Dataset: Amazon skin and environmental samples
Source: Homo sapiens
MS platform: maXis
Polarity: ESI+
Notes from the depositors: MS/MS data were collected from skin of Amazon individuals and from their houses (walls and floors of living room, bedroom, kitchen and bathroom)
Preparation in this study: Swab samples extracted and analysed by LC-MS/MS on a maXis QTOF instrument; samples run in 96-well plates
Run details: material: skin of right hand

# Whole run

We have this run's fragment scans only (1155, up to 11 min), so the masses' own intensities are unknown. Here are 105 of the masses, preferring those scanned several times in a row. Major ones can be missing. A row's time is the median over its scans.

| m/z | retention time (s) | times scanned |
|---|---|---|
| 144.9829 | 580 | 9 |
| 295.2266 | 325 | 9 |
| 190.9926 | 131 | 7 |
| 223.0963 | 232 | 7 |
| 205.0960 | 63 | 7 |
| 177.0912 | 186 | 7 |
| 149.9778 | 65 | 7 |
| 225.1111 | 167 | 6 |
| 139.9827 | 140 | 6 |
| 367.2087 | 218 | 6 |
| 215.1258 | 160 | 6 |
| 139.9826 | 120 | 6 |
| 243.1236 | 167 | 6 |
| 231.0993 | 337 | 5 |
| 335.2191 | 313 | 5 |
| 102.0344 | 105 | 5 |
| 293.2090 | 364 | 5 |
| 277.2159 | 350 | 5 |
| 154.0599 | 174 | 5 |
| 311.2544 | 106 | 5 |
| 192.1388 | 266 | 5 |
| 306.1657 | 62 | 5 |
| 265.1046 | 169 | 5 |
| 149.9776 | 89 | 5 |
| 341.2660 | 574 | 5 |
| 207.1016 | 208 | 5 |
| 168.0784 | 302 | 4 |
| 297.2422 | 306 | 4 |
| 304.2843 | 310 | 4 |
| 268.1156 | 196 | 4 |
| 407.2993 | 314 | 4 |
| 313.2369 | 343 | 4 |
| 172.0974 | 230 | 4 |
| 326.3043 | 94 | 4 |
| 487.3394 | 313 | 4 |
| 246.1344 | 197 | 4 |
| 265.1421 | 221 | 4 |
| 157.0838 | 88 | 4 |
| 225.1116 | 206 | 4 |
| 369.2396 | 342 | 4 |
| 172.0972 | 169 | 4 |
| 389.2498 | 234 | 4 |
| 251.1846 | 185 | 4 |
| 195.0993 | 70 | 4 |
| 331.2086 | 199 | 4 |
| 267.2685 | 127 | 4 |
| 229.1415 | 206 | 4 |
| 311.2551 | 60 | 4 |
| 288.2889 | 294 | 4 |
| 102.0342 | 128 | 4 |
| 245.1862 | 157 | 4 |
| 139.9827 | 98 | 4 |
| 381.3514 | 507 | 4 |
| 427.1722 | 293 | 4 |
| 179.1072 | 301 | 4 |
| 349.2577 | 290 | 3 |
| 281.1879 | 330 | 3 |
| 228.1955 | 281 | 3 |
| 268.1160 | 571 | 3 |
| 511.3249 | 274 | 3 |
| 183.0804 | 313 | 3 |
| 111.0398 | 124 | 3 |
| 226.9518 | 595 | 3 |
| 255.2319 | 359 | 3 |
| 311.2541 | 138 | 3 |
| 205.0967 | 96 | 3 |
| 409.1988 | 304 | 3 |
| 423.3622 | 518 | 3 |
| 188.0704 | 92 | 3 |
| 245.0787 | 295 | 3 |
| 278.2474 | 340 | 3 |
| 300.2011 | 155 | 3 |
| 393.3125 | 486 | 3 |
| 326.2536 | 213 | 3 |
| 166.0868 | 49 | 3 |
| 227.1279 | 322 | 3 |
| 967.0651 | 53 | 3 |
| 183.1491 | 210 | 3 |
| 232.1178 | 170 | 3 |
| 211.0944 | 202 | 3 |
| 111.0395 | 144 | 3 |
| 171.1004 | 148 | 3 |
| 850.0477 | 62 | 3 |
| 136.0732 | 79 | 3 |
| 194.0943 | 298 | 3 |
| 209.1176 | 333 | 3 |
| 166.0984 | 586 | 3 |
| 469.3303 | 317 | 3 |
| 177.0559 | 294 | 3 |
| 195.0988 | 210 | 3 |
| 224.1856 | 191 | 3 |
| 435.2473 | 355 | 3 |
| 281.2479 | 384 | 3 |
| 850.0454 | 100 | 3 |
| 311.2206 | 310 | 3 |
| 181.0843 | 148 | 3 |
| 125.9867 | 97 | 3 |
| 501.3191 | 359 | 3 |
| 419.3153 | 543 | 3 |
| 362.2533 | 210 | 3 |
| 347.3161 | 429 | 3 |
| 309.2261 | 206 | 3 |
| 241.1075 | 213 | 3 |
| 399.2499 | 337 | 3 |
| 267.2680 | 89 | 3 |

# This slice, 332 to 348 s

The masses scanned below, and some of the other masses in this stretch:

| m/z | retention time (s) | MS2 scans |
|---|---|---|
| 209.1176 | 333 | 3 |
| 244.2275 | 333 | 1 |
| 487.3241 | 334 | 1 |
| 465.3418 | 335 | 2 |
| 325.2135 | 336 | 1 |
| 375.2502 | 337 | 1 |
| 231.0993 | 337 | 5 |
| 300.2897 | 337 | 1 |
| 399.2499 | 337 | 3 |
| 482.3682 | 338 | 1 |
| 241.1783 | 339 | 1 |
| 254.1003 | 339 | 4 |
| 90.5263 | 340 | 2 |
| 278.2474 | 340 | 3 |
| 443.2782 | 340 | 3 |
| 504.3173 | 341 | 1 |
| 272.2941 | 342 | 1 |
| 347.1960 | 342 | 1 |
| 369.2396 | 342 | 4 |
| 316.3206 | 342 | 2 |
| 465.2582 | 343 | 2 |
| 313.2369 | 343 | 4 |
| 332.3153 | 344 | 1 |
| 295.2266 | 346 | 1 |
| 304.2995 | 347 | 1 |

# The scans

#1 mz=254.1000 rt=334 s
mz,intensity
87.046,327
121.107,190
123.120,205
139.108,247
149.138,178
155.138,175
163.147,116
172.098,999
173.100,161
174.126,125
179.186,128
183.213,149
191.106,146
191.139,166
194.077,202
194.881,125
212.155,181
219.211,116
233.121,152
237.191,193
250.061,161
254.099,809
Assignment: Tentative composition C10H17NNaO5+. Much of the strong signal is not assigned to this ion.

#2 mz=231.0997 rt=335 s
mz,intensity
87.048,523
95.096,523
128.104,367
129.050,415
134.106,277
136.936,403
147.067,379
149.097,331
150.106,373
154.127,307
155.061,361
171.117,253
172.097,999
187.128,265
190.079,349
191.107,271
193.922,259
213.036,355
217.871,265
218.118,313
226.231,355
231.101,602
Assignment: Low-mass fragments fit 149.097 C10H13O+.

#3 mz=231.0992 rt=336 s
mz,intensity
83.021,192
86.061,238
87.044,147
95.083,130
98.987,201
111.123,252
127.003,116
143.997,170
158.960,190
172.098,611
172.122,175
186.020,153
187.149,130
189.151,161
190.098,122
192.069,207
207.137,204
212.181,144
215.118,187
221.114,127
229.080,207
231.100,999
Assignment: Low-mass fragments fit 127.003 C5H3O4+, 87.044 C4H7O2+, 86.061 C4H8NO+.

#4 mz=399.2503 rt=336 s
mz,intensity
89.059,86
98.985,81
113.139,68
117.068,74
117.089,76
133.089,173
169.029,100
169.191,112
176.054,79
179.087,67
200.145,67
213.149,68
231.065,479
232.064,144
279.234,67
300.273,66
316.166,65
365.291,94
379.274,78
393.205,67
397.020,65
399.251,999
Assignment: Low-mass fragments fit 89.059 C4H9O2+.

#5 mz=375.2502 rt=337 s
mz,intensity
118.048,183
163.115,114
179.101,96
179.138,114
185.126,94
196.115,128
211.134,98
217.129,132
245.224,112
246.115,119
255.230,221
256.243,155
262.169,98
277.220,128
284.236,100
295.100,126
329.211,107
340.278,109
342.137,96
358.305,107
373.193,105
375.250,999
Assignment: Tentative composition C21H36NaO4+. This ion alone may not settle the call. Much of the strong signal is not assigned to this ion.

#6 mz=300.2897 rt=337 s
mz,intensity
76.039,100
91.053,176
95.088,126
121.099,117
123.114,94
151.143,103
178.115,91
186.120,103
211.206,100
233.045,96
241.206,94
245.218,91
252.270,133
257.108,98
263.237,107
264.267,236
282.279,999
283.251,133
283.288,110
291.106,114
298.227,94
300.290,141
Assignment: Composition C18H38NO2+; not identified further. (p = 1.00).
Peaks:
- 76.039 C2H6NO2+
- 91.053 C7H7+
- 211.206 C14H27O+ (C4H11NO lost)
- 252.270 C17H34N+ (CH4O2 lost)
- 264.267 C18H34N+ (2 H2O lost)
- 282.279 C18H36NO+ (H2O lost)
- 300.290 precursor

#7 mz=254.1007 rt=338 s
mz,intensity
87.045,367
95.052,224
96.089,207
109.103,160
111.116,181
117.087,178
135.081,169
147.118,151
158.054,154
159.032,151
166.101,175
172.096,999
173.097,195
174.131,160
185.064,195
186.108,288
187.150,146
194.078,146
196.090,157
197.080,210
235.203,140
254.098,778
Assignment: Tentative composition C10H17NNaO5+. This ion alone may not settle the call.

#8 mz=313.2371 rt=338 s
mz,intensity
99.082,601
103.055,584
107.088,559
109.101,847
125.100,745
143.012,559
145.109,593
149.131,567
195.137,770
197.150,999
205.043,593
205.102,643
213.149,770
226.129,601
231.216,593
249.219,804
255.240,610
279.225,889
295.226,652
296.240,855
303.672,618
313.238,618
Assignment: Tentative composition C18H33O4+. Much of the strong signal is not assigned to this ion.

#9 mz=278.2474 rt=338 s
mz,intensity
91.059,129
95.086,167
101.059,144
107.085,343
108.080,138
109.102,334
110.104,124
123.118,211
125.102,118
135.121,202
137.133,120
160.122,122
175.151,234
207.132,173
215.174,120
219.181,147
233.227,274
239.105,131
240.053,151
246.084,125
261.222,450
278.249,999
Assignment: C18H32NO+; most likely C18H31NO as [M+H]+. No structure assigned.

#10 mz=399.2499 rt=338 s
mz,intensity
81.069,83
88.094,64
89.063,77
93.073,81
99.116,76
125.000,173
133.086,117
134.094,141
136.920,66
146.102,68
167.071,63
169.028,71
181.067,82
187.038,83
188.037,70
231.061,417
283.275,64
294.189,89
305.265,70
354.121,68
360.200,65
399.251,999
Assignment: Tentative composition C18H40O7P+.

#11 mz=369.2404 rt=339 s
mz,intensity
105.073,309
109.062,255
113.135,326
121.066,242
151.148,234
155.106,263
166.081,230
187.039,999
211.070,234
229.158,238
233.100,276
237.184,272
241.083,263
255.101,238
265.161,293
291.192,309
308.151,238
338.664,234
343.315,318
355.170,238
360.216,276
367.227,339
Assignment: Losses from the precursor: C6H6 to 291.192. Low-mass fragments fit 151.148 C11H19+, 121.066 C8H9O+.

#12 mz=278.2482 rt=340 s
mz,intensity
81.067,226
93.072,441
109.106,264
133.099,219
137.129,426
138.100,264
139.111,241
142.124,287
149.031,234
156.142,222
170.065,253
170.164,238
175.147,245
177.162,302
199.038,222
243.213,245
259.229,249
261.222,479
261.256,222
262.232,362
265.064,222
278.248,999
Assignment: Tentative composition C18H32NO+. Much of the strong signal is not assigned to this ion.

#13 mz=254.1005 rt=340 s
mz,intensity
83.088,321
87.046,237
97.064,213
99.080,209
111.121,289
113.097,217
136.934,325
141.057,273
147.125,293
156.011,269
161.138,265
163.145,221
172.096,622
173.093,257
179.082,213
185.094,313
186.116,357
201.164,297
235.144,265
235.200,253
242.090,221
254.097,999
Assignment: Low-mass fragments fit 147.125 C5H15N4O+, 113.097 C7H13O+.

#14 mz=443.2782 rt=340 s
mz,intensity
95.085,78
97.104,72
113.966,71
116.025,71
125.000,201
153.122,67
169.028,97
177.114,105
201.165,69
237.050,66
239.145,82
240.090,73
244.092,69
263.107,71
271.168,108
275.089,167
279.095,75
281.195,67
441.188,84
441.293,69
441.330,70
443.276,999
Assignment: [M+H]+ of C20H43O8P; a weak lead is CCCCCCCCCCCCOCCOCCOCCOCCOP(=O)(O)O or something close to it.

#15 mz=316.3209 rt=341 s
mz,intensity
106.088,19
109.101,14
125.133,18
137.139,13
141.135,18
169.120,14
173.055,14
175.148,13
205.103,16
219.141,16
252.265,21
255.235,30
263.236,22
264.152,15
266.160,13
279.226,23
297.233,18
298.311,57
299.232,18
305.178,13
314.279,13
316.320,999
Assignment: Tentative composition C19H42NO2+.

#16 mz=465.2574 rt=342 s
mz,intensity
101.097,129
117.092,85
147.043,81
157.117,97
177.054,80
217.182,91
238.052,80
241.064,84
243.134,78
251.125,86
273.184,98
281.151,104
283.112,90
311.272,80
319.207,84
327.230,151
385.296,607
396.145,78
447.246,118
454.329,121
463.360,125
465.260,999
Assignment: Comes out with scan 14, and together they fit one molecule, C20H43O8P, as [M+H]+ there and [M+Na]+ here. From this scan alone: Losses from the precursor: H2O to 447.246. Low-mass fragments fit 117.092 C6H13O2+, 101.097 C6H13O+.

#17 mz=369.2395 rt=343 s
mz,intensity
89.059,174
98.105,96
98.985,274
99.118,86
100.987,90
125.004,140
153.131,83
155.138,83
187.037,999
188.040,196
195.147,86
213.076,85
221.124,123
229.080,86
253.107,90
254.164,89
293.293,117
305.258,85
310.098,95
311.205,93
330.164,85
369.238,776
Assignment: Low-mass fragments fit 89.059 C4H9O2+.

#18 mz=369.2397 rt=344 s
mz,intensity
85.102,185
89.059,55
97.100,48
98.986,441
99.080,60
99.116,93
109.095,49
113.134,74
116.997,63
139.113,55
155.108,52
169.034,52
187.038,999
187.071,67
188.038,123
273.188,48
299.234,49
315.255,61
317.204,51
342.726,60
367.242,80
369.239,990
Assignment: Low-mass fragments fit 99.116 C7H15+, 89.059 C4H9O2+.

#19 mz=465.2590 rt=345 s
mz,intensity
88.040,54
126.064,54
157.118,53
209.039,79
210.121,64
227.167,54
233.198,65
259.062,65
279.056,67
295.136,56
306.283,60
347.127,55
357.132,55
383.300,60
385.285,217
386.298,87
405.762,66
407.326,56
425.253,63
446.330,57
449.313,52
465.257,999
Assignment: Elutes with scan 14, and together they fit one molecule, C20H43O8P, as [M+H]+ there and [M+Na]+ here. The ion is then C20H43NaO8P+.

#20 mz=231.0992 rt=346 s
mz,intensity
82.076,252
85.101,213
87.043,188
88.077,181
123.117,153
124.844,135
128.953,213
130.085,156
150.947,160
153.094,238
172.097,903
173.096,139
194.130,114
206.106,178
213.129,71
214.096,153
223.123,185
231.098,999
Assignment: Low-mass fragments fit 123.117 C9H15+, 85.101 C6H13+.

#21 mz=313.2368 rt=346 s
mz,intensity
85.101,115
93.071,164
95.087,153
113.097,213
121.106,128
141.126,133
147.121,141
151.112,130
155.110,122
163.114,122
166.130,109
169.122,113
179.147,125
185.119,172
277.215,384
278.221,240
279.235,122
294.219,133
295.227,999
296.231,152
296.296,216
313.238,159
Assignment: Tentative composition C18H33O4+.

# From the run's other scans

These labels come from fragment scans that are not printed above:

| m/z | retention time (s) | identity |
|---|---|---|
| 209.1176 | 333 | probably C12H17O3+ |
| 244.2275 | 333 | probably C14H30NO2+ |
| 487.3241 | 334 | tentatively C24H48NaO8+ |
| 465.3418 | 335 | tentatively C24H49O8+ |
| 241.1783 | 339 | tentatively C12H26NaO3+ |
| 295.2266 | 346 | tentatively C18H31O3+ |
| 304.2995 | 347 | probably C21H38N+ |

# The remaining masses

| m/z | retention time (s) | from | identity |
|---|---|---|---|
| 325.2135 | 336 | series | probably a PEG-type polymer or detergent, one of a series 44.026 Da apart in neutral mass |
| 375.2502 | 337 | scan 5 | tentatively C21H36NaO4+ (the spectrum may be mixed) |
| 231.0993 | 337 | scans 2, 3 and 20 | no label |
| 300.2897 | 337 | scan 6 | C18H38NO2+ |
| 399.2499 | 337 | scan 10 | tentatively C18H40O7P+ |
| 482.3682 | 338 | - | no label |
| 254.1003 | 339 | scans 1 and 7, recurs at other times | tentatively C10H17NNaO5+ (the spectrum may be mixed) (perhaps background, or a peak's tail) |
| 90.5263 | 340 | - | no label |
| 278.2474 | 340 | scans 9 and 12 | probably C18H31NO [M+H]+ |
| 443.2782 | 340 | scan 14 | tentatively CCCCCCCCCCCCOCCOCCOCCOCCOP(=O)(O)O or an isomer, C20H43O8P [M+H]+, usually a lab contaminant |
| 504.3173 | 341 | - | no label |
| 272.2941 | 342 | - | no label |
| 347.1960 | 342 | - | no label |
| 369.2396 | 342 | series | probably a PEG-type polymer or detergent, one of a series 44.026 Da apart in neutral mass |
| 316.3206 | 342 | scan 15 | tentatively C19H42NO2+ |
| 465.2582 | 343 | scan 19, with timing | probably [M+Na]+ of the molecule that gives 443.2782 (tentatively CCCCCCCCCCCCOCCOCCOCCOCCOP(=O)(O)O or an isomer), usually a lab contaminant |
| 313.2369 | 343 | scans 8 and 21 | tentatively C18H33O4+ (the spectrum may be mixed) |
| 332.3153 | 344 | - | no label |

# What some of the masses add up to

- At 340 s, 2 masses probably come from one molecule, tentatively CCCCCCCCCCCCOCCOCCOCCOCCOP(=O)(O)O or an isomer (C20H43O8P), usually a lab contaminant: 443.2782 [M+H]+ and 465.2582 [M+Na]+.